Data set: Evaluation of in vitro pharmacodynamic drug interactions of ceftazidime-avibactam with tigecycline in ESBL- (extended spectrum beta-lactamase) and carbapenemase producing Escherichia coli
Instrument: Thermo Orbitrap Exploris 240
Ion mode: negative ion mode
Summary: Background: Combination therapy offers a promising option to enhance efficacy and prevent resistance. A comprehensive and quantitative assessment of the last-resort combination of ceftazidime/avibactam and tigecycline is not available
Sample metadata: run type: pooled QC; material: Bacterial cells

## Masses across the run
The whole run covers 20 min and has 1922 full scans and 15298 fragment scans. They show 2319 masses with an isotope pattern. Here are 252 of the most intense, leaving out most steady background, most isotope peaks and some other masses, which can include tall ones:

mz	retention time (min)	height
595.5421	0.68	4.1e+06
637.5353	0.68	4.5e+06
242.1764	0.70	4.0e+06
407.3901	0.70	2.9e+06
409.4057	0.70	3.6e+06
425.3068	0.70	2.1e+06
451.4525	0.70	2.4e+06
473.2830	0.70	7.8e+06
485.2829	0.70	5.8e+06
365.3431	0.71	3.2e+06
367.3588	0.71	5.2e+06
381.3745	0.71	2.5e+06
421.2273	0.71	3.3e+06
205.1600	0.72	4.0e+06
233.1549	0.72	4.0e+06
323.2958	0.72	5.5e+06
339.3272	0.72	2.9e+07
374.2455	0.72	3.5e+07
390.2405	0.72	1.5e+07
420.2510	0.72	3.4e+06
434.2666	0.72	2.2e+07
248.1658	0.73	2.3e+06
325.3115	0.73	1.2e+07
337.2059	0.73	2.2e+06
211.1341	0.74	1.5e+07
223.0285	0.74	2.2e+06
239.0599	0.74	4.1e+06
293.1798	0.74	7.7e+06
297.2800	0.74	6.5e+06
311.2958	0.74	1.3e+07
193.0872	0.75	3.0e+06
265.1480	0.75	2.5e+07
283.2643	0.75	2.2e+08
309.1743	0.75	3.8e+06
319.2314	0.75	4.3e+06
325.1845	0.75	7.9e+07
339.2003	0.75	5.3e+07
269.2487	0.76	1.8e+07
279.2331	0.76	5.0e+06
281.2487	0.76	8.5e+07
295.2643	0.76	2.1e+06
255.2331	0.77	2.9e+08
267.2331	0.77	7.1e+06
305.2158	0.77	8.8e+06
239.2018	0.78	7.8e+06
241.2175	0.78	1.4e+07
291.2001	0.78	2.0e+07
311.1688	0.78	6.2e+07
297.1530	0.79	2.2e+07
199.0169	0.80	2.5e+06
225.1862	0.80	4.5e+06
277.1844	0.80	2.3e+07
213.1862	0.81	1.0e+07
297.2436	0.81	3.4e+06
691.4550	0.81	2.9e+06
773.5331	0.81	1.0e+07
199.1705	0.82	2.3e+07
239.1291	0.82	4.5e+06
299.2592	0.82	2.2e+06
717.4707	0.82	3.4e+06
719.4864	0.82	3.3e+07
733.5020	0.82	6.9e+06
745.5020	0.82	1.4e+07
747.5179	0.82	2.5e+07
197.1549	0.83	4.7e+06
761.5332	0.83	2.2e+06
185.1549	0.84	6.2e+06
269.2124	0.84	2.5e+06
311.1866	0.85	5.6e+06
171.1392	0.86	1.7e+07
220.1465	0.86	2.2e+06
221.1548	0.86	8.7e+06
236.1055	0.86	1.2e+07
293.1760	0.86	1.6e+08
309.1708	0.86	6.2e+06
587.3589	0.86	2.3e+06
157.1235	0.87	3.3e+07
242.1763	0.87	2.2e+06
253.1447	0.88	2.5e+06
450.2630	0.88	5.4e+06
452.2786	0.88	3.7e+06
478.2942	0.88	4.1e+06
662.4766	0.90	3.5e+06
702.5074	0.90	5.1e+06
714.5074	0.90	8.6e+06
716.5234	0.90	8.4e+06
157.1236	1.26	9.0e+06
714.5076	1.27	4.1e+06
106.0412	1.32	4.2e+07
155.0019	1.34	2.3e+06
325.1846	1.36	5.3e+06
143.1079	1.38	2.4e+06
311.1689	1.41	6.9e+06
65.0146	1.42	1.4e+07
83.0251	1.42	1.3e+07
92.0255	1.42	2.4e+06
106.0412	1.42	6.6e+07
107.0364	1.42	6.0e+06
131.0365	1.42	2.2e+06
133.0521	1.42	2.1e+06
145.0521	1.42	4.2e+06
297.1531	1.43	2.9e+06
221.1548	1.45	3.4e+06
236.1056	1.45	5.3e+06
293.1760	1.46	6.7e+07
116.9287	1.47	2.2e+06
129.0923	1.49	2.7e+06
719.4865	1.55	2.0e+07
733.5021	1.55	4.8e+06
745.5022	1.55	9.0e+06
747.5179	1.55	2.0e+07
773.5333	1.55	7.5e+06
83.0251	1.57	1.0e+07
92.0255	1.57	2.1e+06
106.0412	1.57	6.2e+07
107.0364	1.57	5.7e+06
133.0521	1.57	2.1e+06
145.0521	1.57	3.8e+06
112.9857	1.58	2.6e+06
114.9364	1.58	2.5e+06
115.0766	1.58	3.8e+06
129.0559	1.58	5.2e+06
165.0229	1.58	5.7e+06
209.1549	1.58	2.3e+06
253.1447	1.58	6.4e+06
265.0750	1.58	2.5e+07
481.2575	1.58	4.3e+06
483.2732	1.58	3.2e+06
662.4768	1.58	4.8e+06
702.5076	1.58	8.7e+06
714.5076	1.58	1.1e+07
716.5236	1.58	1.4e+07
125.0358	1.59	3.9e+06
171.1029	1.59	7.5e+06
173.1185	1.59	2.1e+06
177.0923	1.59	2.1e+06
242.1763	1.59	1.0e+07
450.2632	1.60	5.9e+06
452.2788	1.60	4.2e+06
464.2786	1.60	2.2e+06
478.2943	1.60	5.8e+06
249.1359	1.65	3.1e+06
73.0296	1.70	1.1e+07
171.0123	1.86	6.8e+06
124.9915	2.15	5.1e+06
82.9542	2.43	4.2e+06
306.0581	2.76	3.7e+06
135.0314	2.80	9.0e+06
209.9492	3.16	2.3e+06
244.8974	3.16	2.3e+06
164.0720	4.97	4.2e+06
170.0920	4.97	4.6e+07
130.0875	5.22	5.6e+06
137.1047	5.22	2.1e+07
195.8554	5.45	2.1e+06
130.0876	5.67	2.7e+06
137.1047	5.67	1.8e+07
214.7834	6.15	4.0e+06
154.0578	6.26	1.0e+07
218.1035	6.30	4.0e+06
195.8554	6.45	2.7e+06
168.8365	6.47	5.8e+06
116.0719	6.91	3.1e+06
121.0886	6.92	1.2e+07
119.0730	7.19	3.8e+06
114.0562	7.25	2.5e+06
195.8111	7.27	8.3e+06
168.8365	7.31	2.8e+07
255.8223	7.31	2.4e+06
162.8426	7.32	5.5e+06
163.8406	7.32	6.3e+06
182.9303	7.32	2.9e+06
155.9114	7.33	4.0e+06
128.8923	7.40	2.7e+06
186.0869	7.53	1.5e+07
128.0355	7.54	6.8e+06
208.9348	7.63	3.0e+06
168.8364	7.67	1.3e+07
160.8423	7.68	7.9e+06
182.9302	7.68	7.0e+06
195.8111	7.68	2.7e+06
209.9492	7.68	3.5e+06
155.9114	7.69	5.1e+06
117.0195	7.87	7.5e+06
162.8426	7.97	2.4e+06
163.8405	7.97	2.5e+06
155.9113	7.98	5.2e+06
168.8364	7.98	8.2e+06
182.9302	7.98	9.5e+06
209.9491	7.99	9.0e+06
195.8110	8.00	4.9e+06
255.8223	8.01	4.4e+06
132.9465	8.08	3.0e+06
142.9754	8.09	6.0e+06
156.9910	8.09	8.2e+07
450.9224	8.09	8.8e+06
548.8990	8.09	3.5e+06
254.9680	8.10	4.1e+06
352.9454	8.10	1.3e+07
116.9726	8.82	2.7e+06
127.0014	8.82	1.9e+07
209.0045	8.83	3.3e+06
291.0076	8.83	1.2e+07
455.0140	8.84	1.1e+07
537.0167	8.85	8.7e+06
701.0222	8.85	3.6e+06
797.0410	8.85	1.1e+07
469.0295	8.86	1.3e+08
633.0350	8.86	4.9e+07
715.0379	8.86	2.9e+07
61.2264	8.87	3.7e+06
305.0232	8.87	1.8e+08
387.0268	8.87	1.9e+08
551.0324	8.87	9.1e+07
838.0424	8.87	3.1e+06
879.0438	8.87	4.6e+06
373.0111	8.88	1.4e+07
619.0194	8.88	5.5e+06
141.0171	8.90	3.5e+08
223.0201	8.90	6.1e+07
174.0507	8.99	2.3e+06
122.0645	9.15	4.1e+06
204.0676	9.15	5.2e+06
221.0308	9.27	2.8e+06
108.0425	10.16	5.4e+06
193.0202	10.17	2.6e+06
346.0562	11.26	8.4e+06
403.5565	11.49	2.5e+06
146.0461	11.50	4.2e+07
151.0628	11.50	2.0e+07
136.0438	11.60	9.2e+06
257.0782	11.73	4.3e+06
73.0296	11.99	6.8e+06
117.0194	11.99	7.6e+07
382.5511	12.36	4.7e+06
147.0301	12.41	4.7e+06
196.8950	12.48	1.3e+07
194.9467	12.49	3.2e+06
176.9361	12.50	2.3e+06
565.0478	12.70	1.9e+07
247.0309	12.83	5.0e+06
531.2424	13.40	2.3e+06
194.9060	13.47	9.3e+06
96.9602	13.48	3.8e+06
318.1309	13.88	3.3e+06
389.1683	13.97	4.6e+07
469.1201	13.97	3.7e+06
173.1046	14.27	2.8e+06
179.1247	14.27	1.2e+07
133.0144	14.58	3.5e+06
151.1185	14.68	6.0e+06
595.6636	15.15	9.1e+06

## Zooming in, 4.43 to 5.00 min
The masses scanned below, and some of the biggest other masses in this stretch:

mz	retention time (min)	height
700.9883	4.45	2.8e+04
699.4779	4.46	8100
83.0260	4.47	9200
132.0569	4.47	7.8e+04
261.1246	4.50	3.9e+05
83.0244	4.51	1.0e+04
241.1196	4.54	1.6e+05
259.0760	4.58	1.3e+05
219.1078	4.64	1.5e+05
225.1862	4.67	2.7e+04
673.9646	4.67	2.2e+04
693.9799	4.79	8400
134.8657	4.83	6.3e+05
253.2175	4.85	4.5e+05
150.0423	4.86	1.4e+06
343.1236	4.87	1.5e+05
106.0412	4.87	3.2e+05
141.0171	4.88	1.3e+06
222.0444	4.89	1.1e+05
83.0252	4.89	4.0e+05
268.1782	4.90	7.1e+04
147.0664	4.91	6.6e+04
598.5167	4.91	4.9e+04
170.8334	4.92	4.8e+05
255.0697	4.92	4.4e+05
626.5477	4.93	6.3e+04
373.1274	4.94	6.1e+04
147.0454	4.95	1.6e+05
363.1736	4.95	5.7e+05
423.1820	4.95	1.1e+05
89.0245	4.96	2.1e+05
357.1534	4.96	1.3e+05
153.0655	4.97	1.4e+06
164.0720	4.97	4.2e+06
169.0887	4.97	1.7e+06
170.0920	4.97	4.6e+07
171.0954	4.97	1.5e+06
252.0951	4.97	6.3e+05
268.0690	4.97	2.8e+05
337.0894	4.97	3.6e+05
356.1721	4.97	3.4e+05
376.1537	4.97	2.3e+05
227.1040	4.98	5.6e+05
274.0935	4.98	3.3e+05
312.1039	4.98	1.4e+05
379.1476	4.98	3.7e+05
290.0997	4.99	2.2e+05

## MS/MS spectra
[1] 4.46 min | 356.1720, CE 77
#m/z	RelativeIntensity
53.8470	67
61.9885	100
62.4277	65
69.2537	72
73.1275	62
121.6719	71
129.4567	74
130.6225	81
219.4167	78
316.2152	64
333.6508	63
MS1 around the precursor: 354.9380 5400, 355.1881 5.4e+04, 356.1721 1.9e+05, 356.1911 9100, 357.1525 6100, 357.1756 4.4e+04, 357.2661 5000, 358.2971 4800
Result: Ion formula probably C17H26NO7-. This scan alone may not settle the call. Some main peaks are unassigned, so the spectrum may be mixed.

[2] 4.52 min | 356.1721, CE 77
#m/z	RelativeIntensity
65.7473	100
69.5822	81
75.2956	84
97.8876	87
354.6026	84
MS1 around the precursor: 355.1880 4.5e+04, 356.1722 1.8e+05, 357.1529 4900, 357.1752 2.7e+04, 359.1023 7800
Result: Ion formula probably C17H26NO7-. This scan alone may not settle the call. Some main peaks are unassigned, so the spectrum may be mixed.

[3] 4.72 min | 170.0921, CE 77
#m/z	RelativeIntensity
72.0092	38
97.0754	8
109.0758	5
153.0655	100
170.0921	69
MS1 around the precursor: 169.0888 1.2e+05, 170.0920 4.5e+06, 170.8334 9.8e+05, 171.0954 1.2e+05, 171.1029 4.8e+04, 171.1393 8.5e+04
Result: Mass differences fit NH3 to 153.0655. Formula: undetermined. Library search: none.

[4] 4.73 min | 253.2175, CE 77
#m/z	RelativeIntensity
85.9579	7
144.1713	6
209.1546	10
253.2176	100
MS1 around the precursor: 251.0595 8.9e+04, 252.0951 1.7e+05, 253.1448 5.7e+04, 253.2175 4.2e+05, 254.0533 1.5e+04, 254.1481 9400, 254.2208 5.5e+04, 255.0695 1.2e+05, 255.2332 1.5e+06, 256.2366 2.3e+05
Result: A weak lead: FA 16:1, C16H30O2, [M-H]-.

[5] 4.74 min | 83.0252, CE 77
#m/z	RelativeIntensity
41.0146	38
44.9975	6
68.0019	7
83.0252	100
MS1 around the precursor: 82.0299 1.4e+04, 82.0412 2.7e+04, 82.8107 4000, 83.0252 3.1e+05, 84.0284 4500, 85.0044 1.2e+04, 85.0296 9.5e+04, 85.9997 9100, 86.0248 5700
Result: Composition C3H3N2O-; not identified further.
Peak assignments:
68.0019 C2N2O-•
83.0252 C3H3N2O- precursor

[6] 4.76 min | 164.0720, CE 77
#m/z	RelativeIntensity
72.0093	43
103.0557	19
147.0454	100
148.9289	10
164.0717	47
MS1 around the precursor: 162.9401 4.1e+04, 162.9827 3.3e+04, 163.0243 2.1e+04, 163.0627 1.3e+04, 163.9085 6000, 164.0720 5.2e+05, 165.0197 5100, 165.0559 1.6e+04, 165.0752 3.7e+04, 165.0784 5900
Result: Phenylalanine, NC(Cc1ccccc1)C(=O)O; C9H11NO2, [M-H]-. No standard was run. Likely class: Carboxylic acids and derivatives.
Peak assignments:
72.0093 C2H2NO2- loss of C7H8
103.0557 C8H7- loss of CH3NO2
147.0454 C9H7O2- loss of NH3
164.0717 C9H10NO2- precursor
Possible structures for C9H11NO2 [M-H]- (probability):
Phenylalanine, NC(Cc1ccccc1)C(=O)O, p=0.96
not listed, p=0.04

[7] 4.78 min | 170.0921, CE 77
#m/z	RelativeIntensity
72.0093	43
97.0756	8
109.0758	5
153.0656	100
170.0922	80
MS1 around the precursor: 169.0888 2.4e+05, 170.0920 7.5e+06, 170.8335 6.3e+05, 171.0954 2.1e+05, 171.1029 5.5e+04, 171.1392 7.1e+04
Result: Mass differences fit NH3 to 153.0656. Formula: undetermined. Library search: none.

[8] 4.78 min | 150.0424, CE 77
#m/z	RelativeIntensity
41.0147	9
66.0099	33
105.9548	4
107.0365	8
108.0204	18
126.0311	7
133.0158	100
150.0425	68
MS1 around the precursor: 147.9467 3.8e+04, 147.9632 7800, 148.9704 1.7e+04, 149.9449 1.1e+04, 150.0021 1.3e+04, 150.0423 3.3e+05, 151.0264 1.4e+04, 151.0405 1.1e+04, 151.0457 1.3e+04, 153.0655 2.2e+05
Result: C5H5N5O, seen as [M-H]-. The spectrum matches guanine, Nc1nc(=O)c2[nH]cnc2[nH]1 (MSI level 2). Regioisomers cannot be ruled out by MS2.
Peak assignments:
107.0365 C4H3N4- loss of HNCO
108.0204 C4H2N3O- loss of CH2N2
150.0425 C5H4N5O- precursor

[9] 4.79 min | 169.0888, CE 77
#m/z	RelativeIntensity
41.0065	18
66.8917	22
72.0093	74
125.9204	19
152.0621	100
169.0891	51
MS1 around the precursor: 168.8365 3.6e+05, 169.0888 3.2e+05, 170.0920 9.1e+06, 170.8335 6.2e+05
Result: Mass differences fit NH3 to 152.0621. Formula: undetermined. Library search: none. The spectrum may be mixed.

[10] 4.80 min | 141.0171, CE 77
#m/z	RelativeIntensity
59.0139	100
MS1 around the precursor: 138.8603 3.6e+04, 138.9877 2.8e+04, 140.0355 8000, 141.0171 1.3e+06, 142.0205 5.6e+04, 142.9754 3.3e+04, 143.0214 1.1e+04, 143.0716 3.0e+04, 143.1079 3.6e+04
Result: Ion formula probably C4H6NaO4-. This ion alone may not settle the call.
Peak assignments:
59.0139 C2H3O2- loss of C2H3NaO2

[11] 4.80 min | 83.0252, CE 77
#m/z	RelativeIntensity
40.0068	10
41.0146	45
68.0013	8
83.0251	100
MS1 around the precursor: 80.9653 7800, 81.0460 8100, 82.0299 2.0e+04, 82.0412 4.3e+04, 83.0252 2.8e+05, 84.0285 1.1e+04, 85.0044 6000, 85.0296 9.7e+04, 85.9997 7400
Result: C3H3N2O-; most likely C3H4N2O as [M-H]-. No structure assigned.
Peak assignments:
68.0013 C2N2O-•
83.0251 C3H3N2O- precursor
Possible structures for C3H4N2O [M-H]- (probability):
N-cyanoacetamide, CC(=O)NC#N, p=0.43
not listed, p=0.57

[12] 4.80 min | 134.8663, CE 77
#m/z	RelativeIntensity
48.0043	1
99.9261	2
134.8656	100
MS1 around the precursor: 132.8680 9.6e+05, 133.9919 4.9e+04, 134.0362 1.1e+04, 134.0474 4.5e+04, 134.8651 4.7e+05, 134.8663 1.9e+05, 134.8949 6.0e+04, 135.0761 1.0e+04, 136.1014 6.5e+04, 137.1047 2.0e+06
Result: Reads as inorganic or metal-containing ion. This scan alone may not settle the call.

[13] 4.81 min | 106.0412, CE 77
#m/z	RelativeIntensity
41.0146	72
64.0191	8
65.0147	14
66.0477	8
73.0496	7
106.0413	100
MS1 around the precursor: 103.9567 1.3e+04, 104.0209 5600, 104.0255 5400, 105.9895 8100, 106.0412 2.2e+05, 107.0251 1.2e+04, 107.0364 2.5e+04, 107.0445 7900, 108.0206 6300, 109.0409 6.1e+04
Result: C5H4N3-; most likely C5H5N3 as [M-H]-. No structure assigned.
Peak assignments:
64.0191 C4H2N- loss of CH2N2
65.0147 C3HN2- loss of C2H3N
106.0413 C5H4N3- precursor
Possible structures for C5H5N3 [M-H]- (probability):
5-ethynyl-1H-imidazol-2-amine, C#Cc1cnc(N)[nH]1, p=0.11
CC(CC#N)=NC#N (in silico), p=0.04
not listed, p=0.85

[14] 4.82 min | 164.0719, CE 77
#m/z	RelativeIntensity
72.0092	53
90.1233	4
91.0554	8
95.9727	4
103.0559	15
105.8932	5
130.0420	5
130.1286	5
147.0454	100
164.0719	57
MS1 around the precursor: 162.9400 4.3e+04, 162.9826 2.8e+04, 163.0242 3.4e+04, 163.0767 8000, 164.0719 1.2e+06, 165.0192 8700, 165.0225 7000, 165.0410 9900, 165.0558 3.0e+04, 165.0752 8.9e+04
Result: Phenylalanine, NC(Cc1ccccc1)C(=O)O; C9H11NO2, [M-H]-. No standard was run. Likely class: Carboxylic acids and derivatives.
Peak assignments:
72.0092 C2H2NO2- loss of C7H8
91.0554 C7H7- (*Cc1ccccc1)
103.0559 C8H7- loss of CH3NO2
147.0454 C9H7O2- loss of NH3
164.0719 C9H10NO2- precursor
Possible structures for C9H11NO2 [M-H]- (probability):
Phenylalanine, NC(Cc1ccccc1)C(=O)O, p=0.96
not listed, p=0.04

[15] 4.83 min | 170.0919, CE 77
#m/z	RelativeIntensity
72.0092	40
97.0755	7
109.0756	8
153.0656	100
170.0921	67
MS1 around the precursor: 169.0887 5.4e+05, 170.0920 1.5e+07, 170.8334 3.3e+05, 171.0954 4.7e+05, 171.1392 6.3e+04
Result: Mass differences fit NH3 to 153.0656. Formula: undetermined. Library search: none.

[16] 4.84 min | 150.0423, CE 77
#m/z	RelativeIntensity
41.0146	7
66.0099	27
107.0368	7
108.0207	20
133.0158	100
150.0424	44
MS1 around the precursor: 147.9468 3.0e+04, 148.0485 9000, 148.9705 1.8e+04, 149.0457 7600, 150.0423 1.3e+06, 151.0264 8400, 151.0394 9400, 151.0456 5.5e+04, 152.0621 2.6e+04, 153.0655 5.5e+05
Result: Likely guanine, Nc1nc(O)c2[nH]cnc2n1 (C5H5N5O, [M-H]-).
Peak assignments:
107.0368 C4H3N4- loss of HNCO
108.0207 C4H2N3O- loss of CH2N2
150.0424 C5H4N5O- precursor
Possible structures for C5H5N5O [M-H]- (probability):
guanine, Nc1nc(O)c2[nH]cnc2n1, p=0.90
not listed, p=0.10

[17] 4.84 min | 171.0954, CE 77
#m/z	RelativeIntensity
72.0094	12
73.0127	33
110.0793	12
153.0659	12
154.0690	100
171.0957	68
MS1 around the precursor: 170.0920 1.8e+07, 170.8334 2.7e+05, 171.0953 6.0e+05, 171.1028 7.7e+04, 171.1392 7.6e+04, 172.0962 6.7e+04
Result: Mass differences fit NH3 to 154.0690. Formula: undetermined. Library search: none.

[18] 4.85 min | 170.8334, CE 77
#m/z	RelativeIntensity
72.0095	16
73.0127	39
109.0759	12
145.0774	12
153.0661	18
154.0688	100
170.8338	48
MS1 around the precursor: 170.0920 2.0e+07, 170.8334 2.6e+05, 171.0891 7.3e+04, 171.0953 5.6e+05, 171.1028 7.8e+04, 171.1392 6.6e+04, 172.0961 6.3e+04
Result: Formula: undetermined. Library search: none. The spectrum may be mixed.

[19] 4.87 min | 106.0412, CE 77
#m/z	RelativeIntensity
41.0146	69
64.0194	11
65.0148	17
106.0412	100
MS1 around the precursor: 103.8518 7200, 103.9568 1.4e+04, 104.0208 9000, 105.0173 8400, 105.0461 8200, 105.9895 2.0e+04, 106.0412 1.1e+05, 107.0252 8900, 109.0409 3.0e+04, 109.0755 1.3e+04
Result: C5H4N3-; most likely C5H5N3 as [M-H]-. No structure assigned.
Peak assignments:
64.0194 C4H2N- loss of CH2N2
65.0148 C3HN2- loss of C2H3N
106.0412 C5H4N3- precursor
Possible structures for C5H5N3 [M-H]- (probability):
5-ethynyl-1H-imidazol-2-amine, C#Cc1cnc(N)[nH]1, p=0.11
CC(CC#N)=NC#N (in silico), p=0.04
not listed, p=0.85

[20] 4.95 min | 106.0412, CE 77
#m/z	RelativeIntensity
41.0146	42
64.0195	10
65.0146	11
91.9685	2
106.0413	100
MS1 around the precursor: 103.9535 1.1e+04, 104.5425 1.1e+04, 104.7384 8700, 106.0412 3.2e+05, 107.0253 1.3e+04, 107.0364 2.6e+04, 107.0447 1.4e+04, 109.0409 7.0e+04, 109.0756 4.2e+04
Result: Composition C5H4N3-; not identified further.
Peak assignments:
64.0195 C4H2N- loss of CH2N2
65.0146 C3HN2- loss of C2H3N
106.0413 C5H4N3- precursor

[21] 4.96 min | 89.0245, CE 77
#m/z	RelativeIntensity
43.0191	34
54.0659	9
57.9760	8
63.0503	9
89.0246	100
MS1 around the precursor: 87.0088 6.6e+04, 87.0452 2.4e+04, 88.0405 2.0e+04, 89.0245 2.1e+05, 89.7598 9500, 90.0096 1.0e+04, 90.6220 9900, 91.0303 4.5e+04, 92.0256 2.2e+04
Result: Composition C3H5O3-; not identified further.
Peak assignments:
43.0191 C2H3O- loss of CH2O2
89.0246 C3H5O3- precursor

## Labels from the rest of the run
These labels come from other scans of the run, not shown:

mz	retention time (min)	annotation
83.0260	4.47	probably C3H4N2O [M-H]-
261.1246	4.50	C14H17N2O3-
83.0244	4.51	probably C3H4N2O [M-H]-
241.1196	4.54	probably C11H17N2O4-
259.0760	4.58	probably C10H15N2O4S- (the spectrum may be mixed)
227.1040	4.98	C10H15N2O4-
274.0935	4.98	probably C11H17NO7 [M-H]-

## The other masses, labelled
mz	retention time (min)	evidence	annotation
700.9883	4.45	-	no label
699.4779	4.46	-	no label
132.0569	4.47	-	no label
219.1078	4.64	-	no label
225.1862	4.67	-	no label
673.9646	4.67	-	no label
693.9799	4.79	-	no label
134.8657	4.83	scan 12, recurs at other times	probably an inorganic or metal-containing ion (perhaps background, or a peak's tail)
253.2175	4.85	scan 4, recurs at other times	tentatively FA 16:1, C16H30O2 [M-H]- (perhaps background, or a peak's tail)
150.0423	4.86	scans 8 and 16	putatively guanine, C5H5N5O [M-H]-
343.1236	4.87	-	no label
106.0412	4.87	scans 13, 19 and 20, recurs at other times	probably C5H5N3 [M-H]- (perhaps background, or a peak's tail)
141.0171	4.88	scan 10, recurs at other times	tentatively C4H6NaO4- (perhaps background, or a peak's tail)
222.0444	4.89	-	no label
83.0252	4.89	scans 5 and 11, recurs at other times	probably C3H4N2O [M-H]- (perhaps background, or a peak's tail)
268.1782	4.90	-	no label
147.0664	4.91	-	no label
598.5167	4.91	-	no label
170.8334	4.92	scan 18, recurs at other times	no label (perhaps background, or a peak's tail)
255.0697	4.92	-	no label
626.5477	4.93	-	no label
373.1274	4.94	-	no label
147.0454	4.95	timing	probably an in-source fragment of the molecule that gives 164.0720 (Phenylalanine)
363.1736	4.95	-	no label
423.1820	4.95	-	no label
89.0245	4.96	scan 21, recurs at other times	C3H5O3- (perhaps background, or a peak's tail)
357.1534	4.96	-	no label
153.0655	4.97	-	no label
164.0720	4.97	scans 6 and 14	Phenylalanine, C9H11NO2 [M-H]-
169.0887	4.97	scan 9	no label
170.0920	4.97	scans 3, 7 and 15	no label
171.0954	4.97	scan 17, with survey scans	probably an isotope peak of 170.0920
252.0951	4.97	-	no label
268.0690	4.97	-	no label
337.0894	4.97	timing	probably [M+NO3]- of the molecule that gives 274.0935 (C11H17NO7)
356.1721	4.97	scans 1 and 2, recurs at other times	tentatively C17H26NO7- (the spectrum may be mixed) (perhaps background, or a peak's tail)
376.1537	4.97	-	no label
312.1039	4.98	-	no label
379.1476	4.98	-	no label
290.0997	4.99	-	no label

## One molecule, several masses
- At 4.97 min, 2 masses probably come from one molecule, Phenylalanine (C9H11NO2): 164.0720 [M-H]- and 147.0454 fragment.
- At 4.98 min, 2 masses probably come from one molecule, C11H17NO7: 274.0935 [M-H]- and 337.0894 [M+NO3]-.